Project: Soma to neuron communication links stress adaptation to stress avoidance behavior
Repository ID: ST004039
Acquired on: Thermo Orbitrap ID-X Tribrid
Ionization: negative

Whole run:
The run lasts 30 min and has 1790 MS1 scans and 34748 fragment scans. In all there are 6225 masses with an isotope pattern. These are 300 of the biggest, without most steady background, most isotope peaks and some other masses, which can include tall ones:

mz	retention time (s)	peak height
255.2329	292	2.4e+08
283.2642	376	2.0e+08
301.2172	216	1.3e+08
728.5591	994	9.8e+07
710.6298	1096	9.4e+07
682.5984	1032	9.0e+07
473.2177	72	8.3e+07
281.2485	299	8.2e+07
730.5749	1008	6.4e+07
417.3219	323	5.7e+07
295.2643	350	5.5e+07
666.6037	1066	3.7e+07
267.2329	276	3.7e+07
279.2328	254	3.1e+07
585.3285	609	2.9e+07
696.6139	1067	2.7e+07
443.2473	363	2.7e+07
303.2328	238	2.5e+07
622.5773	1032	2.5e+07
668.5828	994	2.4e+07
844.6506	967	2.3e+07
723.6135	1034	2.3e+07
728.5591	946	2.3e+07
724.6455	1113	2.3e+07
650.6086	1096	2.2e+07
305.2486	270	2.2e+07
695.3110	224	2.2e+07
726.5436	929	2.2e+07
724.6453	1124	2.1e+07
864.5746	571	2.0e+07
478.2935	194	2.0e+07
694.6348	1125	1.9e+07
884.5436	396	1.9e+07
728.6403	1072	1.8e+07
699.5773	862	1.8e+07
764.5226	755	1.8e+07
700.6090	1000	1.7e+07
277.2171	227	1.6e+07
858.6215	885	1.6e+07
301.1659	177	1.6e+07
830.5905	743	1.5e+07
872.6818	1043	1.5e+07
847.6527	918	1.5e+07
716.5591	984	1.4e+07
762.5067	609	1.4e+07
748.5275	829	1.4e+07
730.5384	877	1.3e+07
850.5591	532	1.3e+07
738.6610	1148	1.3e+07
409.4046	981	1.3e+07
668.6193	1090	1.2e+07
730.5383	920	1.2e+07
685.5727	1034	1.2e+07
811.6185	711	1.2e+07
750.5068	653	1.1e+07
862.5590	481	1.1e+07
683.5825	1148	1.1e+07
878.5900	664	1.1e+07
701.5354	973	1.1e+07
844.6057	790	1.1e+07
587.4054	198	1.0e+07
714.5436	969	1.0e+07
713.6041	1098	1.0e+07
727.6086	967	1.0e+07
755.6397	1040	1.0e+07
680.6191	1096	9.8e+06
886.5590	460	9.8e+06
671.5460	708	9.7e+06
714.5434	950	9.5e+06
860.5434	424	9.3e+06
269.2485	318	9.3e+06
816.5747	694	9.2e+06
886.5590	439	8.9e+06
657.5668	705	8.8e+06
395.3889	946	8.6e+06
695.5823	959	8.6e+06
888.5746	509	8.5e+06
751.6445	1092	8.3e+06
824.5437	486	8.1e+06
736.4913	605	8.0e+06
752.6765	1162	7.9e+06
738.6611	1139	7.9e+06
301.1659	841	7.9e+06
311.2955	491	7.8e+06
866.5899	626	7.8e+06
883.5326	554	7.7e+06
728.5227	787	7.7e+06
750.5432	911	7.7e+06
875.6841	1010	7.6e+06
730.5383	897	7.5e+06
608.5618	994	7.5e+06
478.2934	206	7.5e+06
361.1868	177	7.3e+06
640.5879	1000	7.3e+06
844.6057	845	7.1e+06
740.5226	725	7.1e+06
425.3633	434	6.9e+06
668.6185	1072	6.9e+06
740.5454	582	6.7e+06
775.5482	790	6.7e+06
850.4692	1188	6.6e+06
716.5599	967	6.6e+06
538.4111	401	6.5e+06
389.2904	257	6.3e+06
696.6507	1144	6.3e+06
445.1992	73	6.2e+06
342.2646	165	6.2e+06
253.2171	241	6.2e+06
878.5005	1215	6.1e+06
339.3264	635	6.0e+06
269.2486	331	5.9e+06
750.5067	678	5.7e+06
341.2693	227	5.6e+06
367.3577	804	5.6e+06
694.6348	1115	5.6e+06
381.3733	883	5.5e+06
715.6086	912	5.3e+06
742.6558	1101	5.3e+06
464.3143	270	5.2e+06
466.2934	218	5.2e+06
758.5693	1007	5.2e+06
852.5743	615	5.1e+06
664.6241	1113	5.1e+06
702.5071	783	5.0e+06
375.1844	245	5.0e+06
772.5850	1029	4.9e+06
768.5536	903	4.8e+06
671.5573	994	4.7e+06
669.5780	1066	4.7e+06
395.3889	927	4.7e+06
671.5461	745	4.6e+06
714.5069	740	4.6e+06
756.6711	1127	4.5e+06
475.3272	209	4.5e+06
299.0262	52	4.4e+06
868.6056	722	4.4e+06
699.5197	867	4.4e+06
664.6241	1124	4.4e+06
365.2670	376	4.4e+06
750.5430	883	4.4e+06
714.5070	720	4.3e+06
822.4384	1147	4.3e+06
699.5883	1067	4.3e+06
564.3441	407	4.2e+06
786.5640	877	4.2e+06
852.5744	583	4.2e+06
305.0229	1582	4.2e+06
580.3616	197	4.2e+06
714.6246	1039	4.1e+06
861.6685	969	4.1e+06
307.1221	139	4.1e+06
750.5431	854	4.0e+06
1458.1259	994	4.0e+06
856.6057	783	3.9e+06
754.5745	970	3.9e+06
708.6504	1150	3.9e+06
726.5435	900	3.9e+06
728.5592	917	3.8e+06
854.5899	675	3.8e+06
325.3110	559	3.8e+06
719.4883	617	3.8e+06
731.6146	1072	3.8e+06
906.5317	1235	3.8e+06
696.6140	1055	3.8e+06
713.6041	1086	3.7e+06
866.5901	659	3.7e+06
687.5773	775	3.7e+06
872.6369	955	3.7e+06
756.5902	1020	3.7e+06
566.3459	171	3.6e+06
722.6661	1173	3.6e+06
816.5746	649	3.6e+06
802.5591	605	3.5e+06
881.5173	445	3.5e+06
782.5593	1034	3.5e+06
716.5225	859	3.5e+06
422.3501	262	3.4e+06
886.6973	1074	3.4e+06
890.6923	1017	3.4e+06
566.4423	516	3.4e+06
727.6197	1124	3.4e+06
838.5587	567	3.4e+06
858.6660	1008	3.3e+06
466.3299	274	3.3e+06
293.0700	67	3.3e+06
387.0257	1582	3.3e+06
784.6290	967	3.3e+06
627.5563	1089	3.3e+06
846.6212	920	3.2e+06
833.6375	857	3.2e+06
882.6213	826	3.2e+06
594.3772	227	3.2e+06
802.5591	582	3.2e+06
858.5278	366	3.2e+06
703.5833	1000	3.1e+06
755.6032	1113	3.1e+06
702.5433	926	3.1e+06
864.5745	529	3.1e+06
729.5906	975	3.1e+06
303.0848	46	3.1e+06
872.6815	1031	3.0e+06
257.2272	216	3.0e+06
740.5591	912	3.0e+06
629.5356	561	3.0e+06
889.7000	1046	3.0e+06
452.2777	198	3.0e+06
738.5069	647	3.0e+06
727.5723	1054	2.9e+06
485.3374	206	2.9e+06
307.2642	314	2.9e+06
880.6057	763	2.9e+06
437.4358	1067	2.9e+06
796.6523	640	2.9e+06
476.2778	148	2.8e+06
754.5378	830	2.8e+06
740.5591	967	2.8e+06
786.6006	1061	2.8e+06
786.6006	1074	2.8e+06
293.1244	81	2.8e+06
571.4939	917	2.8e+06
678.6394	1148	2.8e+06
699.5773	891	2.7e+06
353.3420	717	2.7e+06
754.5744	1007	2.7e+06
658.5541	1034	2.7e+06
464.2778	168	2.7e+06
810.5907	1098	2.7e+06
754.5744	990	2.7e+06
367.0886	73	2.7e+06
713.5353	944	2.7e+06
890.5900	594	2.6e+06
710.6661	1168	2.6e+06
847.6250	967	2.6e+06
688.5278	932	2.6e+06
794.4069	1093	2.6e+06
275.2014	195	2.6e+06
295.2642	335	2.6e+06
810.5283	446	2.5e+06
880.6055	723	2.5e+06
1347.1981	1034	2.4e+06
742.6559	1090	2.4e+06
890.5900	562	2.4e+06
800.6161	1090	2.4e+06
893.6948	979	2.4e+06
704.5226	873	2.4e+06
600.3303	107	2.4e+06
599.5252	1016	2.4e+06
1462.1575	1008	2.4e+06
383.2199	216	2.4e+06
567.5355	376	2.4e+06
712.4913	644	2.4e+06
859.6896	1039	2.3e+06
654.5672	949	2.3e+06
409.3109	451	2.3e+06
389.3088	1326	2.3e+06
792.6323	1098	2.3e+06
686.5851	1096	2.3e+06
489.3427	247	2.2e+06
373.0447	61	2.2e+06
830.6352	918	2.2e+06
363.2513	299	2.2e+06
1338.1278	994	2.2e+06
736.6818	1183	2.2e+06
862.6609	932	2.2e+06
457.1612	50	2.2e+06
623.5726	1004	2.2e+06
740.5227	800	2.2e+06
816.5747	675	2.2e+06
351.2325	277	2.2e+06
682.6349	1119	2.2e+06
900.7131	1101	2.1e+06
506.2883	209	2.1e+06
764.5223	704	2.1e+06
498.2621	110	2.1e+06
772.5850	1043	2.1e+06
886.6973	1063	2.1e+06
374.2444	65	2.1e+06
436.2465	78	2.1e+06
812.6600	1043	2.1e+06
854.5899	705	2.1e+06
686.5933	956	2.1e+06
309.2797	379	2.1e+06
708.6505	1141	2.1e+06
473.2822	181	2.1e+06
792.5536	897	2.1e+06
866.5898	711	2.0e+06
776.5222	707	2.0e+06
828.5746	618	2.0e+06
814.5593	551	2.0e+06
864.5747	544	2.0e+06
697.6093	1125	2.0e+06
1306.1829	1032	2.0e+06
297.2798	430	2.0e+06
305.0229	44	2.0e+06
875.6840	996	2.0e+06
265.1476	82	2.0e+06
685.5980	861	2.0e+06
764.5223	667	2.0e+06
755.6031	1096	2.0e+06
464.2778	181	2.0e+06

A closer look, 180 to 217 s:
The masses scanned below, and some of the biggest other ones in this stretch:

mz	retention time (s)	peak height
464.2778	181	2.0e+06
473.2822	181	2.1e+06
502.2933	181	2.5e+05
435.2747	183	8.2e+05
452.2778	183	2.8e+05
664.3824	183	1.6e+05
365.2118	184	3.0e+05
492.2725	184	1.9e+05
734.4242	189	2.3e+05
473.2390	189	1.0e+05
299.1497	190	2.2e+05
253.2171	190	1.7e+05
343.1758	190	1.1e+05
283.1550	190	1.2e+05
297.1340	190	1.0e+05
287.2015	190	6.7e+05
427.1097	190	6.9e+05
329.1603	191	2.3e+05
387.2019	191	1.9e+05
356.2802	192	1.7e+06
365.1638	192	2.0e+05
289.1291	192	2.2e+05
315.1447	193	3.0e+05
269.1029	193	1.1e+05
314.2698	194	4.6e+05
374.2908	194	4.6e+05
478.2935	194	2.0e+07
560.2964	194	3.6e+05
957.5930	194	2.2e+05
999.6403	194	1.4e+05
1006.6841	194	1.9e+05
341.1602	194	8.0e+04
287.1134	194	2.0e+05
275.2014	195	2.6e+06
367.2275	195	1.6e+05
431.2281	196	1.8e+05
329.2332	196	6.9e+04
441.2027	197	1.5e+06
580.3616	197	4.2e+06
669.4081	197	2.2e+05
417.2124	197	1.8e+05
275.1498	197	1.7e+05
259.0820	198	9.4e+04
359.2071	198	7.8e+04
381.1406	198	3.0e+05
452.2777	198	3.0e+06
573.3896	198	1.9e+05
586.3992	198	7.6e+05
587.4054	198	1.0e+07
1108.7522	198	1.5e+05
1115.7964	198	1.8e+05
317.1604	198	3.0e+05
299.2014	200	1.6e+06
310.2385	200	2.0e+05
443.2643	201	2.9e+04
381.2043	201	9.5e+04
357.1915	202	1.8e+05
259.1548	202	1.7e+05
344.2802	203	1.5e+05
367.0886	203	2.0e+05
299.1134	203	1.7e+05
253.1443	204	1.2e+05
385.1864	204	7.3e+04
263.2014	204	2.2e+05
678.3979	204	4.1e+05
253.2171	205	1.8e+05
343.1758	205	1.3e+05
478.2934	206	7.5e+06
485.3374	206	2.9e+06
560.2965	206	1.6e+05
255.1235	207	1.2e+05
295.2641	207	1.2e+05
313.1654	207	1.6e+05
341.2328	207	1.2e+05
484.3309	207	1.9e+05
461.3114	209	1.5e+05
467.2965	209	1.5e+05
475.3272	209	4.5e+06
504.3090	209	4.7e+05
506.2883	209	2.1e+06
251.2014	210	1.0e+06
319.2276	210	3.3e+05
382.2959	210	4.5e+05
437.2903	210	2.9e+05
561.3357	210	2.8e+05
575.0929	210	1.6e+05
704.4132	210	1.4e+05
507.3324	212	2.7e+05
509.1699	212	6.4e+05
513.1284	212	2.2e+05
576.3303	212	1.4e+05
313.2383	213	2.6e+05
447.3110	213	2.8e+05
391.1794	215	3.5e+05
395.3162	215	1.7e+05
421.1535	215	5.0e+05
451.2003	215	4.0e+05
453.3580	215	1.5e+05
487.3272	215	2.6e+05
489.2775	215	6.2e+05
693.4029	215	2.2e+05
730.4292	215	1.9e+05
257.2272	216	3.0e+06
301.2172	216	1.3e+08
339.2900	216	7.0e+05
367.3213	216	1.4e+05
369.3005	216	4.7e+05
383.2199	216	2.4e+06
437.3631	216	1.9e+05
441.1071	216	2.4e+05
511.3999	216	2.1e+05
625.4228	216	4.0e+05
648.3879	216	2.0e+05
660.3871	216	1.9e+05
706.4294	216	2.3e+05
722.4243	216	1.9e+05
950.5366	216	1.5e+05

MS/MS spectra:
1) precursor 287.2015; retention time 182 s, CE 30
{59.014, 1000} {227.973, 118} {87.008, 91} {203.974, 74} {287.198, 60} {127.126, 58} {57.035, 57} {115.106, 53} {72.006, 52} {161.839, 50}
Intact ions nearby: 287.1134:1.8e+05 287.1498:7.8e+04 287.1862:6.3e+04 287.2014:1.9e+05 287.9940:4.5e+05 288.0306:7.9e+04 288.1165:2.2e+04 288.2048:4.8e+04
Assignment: Tentative formulas, best first: C19H27O2- 0.53. If right, neutral C19H28O2, [M-H]-. Under C19H27O2-: fragments: 59.014 C2H3O2-, 57.035 C3H5O-. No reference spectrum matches. The spectrum may be mixed.

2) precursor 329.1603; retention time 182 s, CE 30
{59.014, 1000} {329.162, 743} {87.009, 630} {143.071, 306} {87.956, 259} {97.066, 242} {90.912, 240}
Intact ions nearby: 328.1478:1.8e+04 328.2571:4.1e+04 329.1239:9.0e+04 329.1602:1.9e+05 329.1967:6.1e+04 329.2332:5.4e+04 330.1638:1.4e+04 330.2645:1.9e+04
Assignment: Best ion formula, uncertain: C16H25O7-. A better scan would help confirm this. The spectrum may be mixed.
Annotated peaks:
- 329.162 C16H25O7- precursor
- 143.071 C7H11O3-
- 97.066 C6H9O-
- 87.009 C3H3O3-
- 59.014 C2H3O2-

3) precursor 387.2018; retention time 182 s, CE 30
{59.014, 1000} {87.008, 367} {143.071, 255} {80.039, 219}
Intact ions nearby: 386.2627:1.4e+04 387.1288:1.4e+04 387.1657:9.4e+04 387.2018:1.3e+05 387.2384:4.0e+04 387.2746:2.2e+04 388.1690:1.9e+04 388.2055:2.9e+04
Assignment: Best ion formula, uncertain: C19H31O8-. The spectrum may be mixed.
Annotated peaks:
- 143.071 C7H11O3-
- 87.008 C3H3O3-
- 59.014 C2H3O2-

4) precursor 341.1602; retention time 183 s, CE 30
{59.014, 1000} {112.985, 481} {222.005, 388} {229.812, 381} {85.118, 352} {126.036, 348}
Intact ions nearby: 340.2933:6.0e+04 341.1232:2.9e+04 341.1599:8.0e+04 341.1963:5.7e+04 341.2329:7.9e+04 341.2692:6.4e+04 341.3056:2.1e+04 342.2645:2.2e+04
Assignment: Best ion formula, uncertain: C17H25O7-. A better scan would help confirm this. The spectrum may be mixed.

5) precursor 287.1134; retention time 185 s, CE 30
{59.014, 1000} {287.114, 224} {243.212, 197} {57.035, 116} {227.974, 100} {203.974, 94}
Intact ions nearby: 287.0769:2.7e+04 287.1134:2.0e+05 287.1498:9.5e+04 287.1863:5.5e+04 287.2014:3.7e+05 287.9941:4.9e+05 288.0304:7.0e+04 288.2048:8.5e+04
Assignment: Best ion formula, uncertain: C13H19O7-. The spectrum may be mixed.
Annotated peaks:
- 287.114 C13H19O7- precursor
- 59.014 C2H3O2-
- 57.035 C3H5O-

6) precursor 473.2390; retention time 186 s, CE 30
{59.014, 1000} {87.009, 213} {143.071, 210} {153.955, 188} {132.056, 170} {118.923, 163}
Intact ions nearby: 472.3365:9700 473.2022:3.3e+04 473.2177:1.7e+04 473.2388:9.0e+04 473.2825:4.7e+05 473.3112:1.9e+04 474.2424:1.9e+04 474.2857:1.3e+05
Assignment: Formula: undetermined. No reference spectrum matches. The spectrum may be mixed.

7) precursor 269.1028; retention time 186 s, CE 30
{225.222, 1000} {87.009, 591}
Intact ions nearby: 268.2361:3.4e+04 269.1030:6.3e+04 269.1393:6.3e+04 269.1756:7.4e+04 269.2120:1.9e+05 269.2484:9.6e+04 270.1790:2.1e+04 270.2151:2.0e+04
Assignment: Best ion formula, uncertain: C13H17O6-. A better scan would help confirm this. The spectrum may be mixed.

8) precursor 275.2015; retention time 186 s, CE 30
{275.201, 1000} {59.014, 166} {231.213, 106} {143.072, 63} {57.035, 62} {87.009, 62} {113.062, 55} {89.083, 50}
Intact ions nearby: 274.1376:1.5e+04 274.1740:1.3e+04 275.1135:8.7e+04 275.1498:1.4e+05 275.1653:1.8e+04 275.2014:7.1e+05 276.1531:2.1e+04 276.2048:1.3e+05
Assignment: Tentatively the lipid FA 18:4 (C18H28O2, [M-H]-).
Annotated peaks:
- 275.201 C18H27O2- precursor
- 113.062 C6H9O2-
- 59.014 C2H3O2-
- 57.035 C3H5O-

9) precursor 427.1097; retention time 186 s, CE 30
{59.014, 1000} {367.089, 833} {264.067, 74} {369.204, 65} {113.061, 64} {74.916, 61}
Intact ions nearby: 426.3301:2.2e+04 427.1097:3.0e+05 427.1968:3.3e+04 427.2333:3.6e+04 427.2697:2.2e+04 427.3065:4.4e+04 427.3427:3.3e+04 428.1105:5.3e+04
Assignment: Losses from the precursor: C2H4O2 to 367.089. Tentative formulas, best first: C16H27O9S2- 0.24. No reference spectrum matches.

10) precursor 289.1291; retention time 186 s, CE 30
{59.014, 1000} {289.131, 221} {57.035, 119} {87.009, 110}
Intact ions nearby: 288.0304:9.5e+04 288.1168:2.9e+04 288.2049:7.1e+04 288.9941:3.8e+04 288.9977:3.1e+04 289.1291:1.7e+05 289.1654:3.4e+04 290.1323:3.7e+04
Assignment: Best ion formula, uncertain: C13H21O7-.
Annotated peaks:
- 289.131 C13H21O7- precursor
- 87.009 C3H3O3-
- 59.014 C2H3O2-
- 57.035 C3H5O-

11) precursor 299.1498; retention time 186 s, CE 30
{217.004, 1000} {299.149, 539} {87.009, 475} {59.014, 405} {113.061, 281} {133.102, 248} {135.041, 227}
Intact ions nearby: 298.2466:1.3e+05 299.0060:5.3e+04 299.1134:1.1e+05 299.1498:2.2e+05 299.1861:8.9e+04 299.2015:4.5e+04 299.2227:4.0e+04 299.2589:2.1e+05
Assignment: Best ion formula, uncertain: C15H23O6-. This ion alone may not settle the call. The spectrum may be mixed.
Annotated peaks:
- 299.149 C15H23O6- precursor
- 133.102 C10H13-
- 113.061 C6H9O2-
- 87.009 C3H3O3-
- 59.014 C2H3O2-

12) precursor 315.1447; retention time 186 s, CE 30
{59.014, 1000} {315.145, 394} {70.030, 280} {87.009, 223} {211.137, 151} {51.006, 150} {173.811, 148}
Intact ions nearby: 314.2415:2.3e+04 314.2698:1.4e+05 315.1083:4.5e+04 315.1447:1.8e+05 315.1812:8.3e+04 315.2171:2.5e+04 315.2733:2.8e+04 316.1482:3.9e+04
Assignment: Best ion formula, uncertain: C15H23O7-. A better scan would help confirm this. The spectrum may be mixed.
Annotated peaks:
- 315.145 C15H23O7- precursor
- 87.009 C3H3O3-
- 59.014 C2H3O2-

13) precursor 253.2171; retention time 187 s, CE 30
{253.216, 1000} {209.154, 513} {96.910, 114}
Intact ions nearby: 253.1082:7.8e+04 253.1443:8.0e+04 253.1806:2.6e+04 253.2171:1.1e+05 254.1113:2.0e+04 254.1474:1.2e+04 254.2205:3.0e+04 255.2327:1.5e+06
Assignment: Ion formula C16H29O2-; adduct and structure open. A better scan would help confirm this. The spectrum may be mixed.
Annotated peaks:
- 253.216 C16H29O2- precursor
- 209.154 C13H21O2- loss of C3H8

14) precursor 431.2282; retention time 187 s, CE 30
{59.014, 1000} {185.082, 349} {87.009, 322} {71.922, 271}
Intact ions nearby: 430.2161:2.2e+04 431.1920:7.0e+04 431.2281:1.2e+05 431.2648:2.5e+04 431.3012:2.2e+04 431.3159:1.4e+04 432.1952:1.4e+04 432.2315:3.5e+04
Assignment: Ion formula C21H35O9-; adduct and structure open. A better scan would help confirm this. The spectrum may be mixed.
Annotated peaks:
- 185.082 C9H13O4-
- 87.009 C3H3O3-
- 59.014 C2H3O2-

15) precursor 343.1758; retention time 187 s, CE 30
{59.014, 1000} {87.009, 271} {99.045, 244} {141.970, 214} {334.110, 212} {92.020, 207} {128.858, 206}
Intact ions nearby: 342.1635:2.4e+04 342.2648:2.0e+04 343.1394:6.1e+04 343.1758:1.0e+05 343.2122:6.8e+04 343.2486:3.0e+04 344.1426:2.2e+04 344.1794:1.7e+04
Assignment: Best ion formula, uncertain: C17H27O7-. The spectrum may be mixed.
Annotated peaks:
- 99.045 C5H7O2-
- 87.009 C3H3O3-
- 59.014 C2H3O2-

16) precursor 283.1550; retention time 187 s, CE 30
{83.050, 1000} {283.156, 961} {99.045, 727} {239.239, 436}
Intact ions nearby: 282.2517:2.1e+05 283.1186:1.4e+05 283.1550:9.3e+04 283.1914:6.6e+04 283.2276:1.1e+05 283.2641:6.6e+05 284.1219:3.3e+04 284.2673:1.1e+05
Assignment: Best ion formula, uncertain: C15H23O5-. The spectrum may be mixed.
Annotated peaks:
- 283.156 C15H23O5- precursor
- 99.045 C5H7O2-
- 83.050 C5H7O-

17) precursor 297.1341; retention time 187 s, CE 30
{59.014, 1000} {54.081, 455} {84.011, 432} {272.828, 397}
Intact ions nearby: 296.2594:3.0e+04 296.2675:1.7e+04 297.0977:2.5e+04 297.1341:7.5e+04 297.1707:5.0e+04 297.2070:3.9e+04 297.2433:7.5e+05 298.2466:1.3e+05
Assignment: Best ion formula, uncertain: C15H21O6-. The spectrum may be mixed.

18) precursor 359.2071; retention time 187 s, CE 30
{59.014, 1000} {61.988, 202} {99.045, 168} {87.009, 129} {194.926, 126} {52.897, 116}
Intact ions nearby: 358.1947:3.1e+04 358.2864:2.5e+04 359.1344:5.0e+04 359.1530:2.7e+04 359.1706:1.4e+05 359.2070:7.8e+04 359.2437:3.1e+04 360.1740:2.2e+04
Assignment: Ion formula C18H31O7-; adduct and structure open.
Annotated peaks:
- 99.045 C5H7O2-
- 87.009 C3H3O3-
- 59.014 C2H3O2-

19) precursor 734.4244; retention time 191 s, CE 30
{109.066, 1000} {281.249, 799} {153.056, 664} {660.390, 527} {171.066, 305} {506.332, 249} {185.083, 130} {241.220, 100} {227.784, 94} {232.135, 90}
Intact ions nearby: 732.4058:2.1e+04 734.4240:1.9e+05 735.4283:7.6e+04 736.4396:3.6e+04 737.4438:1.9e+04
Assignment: Ion formula C36H65NO12P-; adduct and structure open. Class: Glycerophospholipids.
Annotated peaks:
- 281.249 C18H33O2-
- 232.135 C14H18NO2-
- 185.083 C9H13O4-
- 171.066 C8H11O4-
- 153.056 C8H9O3-
- 109.066 C7H9O-

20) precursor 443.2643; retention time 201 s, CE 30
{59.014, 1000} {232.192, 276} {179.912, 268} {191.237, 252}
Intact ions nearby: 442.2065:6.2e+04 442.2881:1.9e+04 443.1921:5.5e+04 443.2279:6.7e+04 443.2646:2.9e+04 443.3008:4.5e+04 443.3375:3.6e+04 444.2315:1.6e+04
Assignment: Best ion formula, uncertain: C23H39O8-. The spectrum may be mixed.
Annotated peaks:
- 59.014 C2H3O2-

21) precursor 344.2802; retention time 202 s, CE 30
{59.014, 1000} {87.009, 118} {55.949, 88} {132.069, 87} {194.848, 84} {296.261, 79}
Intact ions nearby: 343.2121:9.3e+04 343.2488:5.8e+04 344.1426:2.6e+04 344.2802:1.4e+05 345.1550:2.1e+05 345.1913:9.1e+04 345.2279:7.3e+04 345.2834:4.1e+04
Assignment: Ion formula C19H38NO4-; adduct and structure open.
Annotated peaks:
- 87.009 C3H3O3-
- 59.014 C2H3O2-

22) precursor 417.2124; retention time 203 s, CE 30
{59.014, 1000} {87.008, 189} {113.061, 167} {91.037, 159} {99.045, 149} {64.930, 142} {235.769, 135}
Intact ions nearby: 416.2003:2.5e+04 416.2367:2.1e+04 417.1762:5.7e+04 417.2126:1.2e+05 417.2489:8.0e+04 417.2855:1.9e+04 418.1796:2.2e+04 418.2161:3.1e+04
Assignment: Ion formula C20H33O9-; adduct and structure open.
Annotated peaks:
- 113.061 C6H9O2-
- 99.045 C5H7O2-
- 87.008 C3H3O3-
- 59.014 C2H3O2-

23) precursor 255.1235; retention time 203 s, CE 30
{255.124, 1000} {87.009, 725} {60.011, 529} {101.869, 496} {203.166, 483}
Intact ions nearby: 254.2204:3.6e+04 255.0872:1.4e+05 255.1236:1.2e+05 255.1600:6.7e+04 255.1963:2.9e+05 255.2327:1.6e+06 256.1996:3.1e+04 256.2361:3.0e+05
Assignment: Best ion formula, uncertain: C13H19O5-. The spectrum may be mixed.

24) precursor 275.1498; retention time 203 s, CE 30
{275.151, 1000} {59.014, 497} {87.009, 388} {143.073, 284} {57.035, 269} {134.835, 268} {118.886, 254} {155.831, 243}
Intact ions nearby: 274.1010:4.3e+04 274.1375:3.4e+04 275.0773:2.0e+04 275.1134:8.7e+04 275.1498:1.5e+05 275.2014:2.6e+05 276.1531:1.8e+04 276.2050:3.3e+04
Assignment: Ion formula C13H23O6-; adduct and structure open. A better scan would help confirm this. The spectrum may be mixed.
Annotated peaks:
- 275.151 C13H23O6- precursor
- 87.009 C3H3O3-
- 59.014 C2H3O2-
- 57.035 C3H5O-

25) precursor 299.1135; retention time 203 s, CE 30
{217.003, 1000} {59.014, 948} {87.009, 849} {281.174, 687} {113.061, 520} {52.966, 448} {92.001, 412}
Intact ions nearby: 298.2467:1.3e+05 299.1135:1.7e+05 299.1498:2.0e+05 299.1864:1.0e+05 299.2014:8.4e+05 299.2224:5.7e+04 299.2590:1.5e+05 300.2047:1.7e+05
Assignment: Best ion formula, uncertain: C14H19O7-. A better scan would help confirm this. The spectrum may be mixed.

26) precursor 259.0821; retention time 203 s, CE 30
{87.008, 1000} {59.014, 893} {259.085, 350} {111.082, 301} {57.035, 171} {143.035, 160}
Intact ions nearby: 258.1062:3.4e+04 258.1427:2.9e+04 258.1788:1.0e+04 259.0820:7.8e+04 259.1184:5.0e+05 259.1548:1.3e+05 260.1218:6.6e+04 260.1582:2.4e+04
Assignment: Ion formula C11H15O7-; adduct and structure open.
Annotated peaks:
- 259.085 C11H15O7- precursor
- 143.035 C6H7O4-
- 111.082 C7H11O-
- 87.008 C3H3O3-
- 59.014 C2H3O2-
- 57.035 C3H5O-

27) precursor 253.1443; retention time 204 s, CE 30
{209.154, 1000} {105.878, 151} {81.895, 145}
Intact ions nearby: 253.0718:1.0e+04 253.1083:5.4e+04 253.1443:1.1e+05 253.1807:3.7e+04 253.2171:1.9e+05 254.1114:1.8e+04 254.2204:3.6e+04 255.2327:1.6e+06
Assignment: Likely formula C14H22O4 ([M-H]-, ion C14H21O4-). The spectrum may be mixed.
Chance of each structure for C14H22O4 [M-H]-:
- C=C1C(=O)OC(CCCCCCCC)C1C(=O)O: 0.26
- 4-methyl-2-octyl-5-oxo-2H-furan-3-carboxylic acid, CCCCCCCCC1OC(=O)C(C)=C1C(=O)O: 0.03
- other: 0.71
Annotated peaks:
- 209.154 C13H21O2- loss of CO2

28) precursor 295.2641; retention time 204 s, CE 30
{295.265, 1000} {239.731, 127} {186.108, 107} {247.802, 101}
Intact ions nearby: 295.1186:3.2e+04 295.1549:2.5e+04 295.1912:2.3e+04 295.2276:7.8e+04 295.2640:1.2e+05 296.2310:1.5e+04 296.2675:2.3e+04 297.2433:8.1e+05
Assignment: Ion formula C19H35O2-; adduct and structure open. A better scan would help confirm this. The spectrum may be mixed.

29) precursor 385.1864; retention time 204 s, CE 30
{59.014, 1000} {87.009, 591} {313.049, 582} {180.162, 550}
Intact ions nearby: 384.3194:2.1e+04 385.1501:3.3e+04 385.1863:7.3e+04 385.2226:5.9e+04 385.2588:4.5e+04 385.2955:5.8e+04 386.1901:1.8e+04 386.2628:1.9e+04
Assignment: Best ion formula, uncertain: C19H29O8-. The spectrum may be mixed.
Annotated peaks:
- 87.009 C3H3O3-
- 59.014 C2H3O2-

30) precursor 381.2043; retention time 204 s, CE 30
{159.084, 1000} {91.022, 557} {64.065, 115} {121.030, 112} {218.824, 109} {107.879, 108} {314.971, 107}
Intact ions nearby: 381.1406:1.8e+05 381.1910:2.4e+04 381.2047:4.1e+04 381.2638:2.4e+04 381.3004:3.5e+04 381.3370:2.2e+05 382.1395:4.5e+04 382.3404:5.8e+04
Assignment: Best ion formula, uncertain: C18H34ClO6-. This ion alone may not settle the call. The spectrum may be mixed.

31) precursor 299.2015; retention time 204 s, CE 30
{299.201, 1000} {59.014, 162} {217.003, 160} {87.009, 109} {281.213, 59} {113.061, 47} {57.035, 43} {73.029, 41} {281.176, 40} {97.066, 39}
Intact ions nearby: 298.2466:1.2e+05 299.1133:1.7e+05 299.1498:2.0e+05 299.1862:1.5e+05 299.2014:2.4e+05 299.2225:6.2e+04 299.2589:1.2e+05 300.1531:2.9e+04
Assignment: Formula: undetermined. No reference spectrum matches. The spectrum may be mixed.

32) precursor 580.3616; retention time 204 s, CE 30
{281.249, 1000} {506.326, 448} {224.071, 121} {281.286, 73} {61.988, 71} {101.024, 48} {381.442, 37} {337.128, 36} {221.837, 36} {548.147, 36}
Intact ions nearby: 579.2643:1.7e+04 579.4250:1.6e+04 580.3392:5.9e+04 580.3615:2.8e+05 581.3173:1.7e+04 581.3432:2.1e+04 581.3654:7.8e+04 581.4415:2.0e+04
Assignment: Tentatively the lipid LPC 18:1 (C26H52NO7P, [M+CH3COO]-).
Annotated peaks:
- 506.326 C25H49NO7P- loss of C3H6O2
- 281.286 C19H37O-
- 281.249 C18H33O2-
- 224.071 C14H10NO2-
- 101.024 C4H5O3-

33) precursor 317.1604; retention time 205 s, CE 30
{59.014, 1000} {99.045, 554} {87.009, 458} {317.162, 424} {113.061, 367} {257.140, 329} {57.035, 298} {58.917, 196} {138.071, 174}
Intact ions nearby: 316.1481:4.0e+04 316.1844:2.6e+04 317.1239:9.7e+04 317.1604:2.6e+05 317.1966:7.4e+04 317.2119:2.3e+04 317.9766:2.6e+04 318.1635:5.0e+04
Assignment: Ion formula C15H25O7-; adduct and structure open.
Annotated peaks:
- 317.162 C15H25O7- precursor
- 257.140 C13H21O5- loss of C2H4O2
- 113.061 C6H9O2-
- 99.045 C5H7O2-
- 87.009 C3H3O3-
- 59.014 C2H3O2-
- 57.035 C3H5O-

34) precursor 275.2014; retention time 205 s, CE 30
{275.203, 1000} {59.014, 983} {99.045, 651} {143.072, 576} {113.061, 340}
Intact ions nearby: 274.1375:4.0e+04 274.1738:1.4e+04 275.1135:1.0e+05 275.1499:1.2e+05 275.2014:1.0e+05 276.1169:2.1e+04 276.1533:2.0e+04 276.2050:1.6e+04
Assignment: Likely formula C18H28O2 ([M-H]-, ion C18H27O2-). A better scan would help confirm this. The spectrum may be mixed.
Annotated peaks:
- 275.203 C18H27O2- precursor
- 113.061 C6H9O2-
- 99.045 C5H7O2-
- 59.014 C2H3O2-

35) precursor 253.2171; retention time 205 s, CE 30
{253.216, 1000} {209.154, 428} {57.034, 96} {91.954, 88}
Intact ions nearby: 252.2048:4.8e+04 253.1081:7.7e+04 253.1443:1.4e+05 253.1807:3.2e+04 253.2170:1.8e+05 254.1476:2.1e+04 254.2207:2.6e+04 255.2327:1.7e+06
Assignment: Likely formula C16H30O2 ([M-H]-, ion C16H29O2-). The spectrum may be mixed.
Annotated peaks:
- 253.216 C16H29O2- precursor
- 209.154 C13H21O2- loss of C3H8
- 57.034 C3H5O-

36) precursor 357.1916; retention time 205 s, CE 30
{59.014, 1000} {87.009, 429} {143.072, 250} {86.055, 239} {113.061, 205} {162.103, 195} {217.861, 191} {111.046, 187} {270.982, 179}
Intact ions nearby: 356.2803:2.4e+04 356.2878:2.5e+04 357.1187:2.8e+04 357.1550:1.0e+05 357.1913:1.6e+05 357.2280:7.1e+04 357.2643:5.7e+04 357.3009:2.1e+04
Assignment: Ion formula C18H29O7-; adduct and structure open.
Annotated peaks:
- 143.072 C7H11O3-
- 113.061 C6H9O2-
- 87.009 C3H3O3-
- 59.014 C2H3O2-

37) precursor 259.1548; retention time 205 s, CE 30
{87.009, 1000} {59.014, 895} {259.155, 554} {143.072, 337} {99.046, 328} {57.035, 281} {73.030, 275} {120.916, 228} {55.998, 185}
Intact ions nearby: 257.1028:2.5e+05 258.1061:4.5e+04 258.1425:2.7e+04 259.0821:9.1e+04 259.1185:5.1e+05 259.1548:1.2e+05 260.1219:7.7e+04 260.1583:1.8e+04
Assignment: Ion formula C13H23O5-; adduct and structure open.
Annotated peaks:
- 259.155 C13H23O5- precursor
- 143.072 C7H11O3-
- 99.046 C5H7O2-
- 87.009 C3H3O3-
- 73.030 C3H5O2-
- 59.014 C2H3O2-
- 57.035 C3H5O-

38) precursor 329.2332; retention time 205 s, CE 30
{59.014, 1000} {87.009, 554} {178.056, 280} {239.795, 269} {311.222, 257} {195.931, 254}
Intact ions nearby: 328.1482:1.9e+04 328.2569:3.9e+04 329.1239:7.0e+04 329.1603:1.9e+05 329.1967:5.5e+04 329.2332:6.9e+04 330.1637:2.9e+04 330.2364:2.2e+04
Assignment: Best ion formula, uncertain: C18H33O5-. The spectrum may be mixed.
Annotated peaks:
- 311.222 C18H31O4- loss of H2O
- 87.009 C3H3O3-
- 59.014 C2H3O2-

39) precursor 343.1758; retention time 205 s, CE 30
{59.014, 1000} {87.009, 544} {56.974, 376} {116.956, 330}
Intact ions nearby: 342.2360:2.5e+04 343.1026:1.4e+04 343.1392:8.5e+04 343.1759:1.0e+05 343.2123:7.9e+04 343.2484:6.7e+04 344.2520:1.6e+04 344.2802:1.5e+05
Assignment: Ion formula C17H27O7-; adduct and structure open.
Annotated peaks:
- 87.009 C3H3O3-
- 59.014 C2H3O2-

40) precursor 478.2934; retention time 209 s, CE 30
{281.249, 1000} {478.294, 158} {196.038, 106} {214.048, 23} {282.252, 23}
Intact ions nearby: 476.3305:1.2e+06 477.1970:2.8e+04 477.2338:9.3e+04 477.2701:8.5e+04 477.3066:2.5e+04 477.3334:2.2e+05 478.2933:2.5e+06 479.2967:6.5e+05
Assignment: Fragments are those of a lysophosphatidylethanolamine. Mass fits LPE 18:1, C23H46NO7P, as [M-H]-.
Annotated peaks:
- 478.294 C23H45NO7P- precursor
- 281.249 C18H33O2-
- 196.038 C5H11NO5P-

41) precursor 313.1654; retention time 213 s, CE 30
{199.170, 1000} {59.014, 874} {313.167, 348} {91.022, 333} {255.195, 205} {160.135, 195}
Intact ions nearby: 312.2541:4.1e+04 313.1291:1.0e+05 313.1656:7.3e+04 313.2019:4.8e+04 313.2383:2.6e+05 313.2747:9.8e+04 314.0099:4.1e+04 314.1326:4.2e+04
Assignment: Best ion formula, uncertain: C16H25O6-. A better scan would help confirm this. The spectrum may be mixed.
Annotated peaks:
- 313.167 C16H25O6- precursor
- 199.170 C12H23O2-
- 59.014 C2H3O2-

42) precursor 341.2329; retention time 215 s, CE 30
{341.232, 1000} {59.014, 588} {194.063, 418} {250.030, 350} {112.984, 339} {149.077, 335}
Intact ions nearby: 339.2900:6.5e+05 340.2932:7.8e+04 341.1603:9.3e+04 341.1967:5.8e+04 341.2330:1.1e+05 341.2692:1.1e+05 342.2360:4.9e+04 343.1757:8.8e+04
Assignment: Best ion formula, uncertain: C19H33O5-. The spectrum may be mixed.

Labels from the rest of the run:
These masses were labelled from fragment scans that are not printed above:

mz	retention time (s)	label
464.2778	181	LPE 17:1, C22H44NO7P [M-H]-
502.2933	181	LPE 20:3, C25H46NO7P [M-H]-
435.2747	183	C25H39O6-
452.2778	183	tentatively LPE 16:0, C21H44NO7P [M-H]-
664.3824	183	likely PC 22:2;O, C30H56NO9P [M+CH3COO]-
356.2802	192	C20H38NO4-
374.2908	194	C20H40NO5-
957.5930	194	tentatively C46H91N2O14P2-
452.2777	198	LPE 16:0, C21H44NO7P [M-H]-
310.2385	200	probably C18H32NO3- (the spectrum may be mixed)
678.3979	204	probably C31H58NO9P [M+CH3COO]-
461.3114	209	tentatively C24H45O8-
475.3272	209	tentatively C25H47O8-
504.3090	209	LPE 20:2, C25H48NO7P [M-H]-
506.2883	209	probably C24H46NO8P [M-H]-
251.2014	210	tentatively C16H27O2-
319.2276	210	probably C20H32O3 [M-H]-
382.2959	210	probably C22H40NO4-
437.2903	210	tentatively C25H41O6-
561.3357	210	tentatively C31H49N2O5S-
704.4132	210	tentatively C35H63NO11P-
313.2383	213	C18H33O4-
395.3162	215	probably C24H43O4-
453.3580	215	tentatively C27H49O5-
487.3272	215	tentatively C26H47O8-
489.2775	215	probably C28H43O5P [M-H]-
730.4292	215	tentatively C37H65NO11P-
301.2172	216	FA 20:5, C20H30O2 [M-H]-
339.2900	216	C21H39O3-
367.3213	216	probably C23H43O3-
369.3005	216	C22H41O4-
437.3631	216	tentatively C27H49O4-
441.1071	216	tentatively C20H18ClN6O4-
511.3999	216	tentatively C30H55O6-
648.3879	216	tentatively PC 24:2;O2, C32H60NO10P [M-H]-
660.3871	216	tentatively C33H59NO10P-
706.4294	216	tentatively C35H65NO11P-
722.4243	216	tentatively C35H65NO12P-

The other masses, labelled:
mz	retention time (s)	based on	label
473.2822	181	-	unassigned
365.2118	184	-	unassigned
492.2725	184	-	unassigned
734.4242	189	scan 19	C36H65NO12P-
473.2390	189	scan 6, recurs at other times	unassigned (perhaps background, or a peak's tail)
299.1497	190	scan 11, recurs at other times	tentatively C15H23O6- (the spectrum may be mixed) (perhaps background, or a peak's tail)
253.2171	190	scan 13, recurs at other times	probably C16H29O2- (the spectrum may be mixed) (perhaps background, or a peak's tail)
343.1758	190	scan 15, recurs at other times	tentatively C17H27O7- (the spectrum may be mixed) (perhaps background, or a peak's tail)
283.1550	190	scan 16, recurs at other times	tentatively C15H23O5- (the spectrum may be mixed) (perhaps background, or a peak's tail)
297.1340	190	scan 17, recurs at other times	tentatively C15H21O6- (the spectrum may be mixed) (perhaps background, or a peak's tail)
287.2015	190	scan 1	unassigned
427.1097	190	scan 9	unassigned
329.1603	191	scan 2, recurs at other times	tentatively C16H25O7- (the spectrum may be mixed) (perhaps background, or a peak's tail)
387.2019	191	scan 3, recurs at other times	tentatively C19H31O8- (the spectrum may be mixed) (perhaps background, or a peak's tail)
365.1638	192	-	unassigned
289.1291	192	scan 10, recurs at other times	tentatively C13H21O7- (perhaps background, or a peak's tail)
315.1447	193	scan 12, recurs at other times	tentatively C15H23O7- (the spectrum may be mixed) (perhaps background, or a peak's tail)
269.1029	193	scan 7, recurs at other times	tentatively C13H17O6- (the spectrum may be mixed) (perhaps background, or a peak's tail)
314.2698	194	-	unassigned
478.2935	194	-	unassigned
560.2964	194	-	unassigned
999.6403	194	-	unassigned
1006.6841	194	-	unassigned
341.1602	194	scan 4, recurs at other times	tentatively C17H25O7- (the spectrum may be mixed) (perhaps background, or a peak's tail)
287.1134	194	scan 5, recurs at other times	tentatively C13H19O7- (the spectrum may be mixed) (perhaps background, or a peak's tail)
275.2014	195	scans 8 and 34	tentatively FA 18:4, C18H28O2 [M-H]-
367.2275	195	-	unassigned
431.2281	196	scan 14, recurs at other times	probably C21H35O9- (the spectrum may be mixed) (perhaps background, or a peak's tail)
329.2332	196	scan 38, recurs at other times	tentatively C18H33O5- (the spectrum may be mixed) (perhaps background, or a peak's tail)
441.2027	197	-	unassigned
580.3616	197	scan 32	tentatively LPC 18:1, C26H52NO7P [M+CH3COO]-
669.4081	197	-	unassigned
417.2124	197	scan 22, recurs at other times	C20H33O9- (perhaps background, or a peak's tail)
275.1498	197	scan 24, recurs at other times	probably C13H23O6- (the spectrum may be mixed) (perhaps background, or a peak's tail)
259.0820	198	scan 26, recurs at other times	C11H15O7- (perhaps background, or a peak's tail)
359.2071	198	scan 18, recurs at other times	C18H31O7- (perhaps background, or a peak's tail)
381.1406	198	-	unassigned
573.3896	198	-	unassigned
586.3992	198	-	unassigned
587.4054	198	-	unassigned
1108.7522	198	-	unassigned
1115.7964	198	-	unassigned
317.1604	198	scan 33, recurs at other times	C15H25O7- (perhaps background, or a peak's tail)
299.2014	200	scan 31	unassigned
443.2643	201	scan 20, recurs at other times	tentatively C23H39O8- (the spectrum may be mixed) (perhaps background, or a peak's tail)
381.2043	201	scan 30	tentatively C18H34ClO6- (the spectrum may be mixed)
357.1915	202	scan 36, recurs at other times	C18H29O7- (perhaps background, or a peak's tail)
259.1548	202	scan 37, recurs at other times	C13H23O5- (perhaps background, or a peak's tail)
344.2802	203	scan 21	C19H38NO4-
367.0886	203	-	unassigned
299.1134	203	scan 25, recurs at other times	tentatively C14H19O7- (the spectrum may be mixed) (perhaps background, or a peak's tail)
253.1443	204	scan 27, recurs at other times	probably C14H22O4 [M-H]- (the spectrum may be mixed) (perhaps background, or a peak's tail)
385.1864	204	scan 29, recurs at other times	tentatively C19H29O8- (the spectrum may be mixed) (perhaps background, or a peak's tail)
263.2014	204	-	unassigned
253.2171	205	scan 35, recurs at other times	probably C16H30O2 [M-H]- (the spectrum may be mixed) (perhaps background, or a peak's tail)
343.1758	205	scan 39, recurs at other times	C17H27O7- (perhaps background, or a peak's tail)
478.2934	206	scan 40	LPE 18:1, C23H46NO7P [M-H]-
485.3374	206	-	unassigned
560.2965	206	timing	probably [M-H+CH3COONa]- of the molecule that gives 478.2934 (LPE 18:1)
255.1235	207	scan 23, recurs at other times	tentatively C13H19O5- (the spectrum may be mixed) (perhaps background, or a peak's tail)
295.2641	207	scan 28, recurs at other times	probably C19H35O2- (the spectrum may be mixed) (perhaps background, or a peak's tail)
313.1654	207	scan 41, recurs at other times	tentatively C16H25O6- (the spectrum may be mixed) (perhaps background, or a peak's tail)
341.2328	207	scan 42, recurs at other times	tentatively C19H33O5- (the spectrum may be mixed) (perhaps background, or a peak's tail)
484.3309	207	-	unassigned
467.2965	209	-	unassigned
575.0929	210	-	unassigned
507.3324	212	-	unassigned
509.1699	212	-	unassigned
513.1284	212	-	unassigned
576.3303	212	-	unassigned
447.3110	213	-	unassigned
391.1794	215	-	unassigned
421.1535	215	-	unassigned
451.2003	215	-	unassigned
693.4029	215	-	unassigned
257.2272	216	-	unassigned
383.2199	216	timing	probably [M-H+CH3COONa]- of the molecule that gives 301.2172 (FA 20:5)
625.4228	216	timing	probably [2M+Na-2H]- of the molecule that gives 301.2172 (FA 20:5)
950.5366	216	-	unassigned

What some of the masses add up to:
- At 206 s, 2 masses probably come from one molecule, LPE 18:1 (C23H46NO7P): 478.2934 [M-H]- and 560.2965 [M-H+CH3COONa]-.
- At 216 s, 3 masses probably come from one molecule, FA 20:5 (C20H30O2): 301.2172 [M-H]-, 383.2199 [M-H+CH3COONa]- and 625.4228 [2M+Na-2H]-.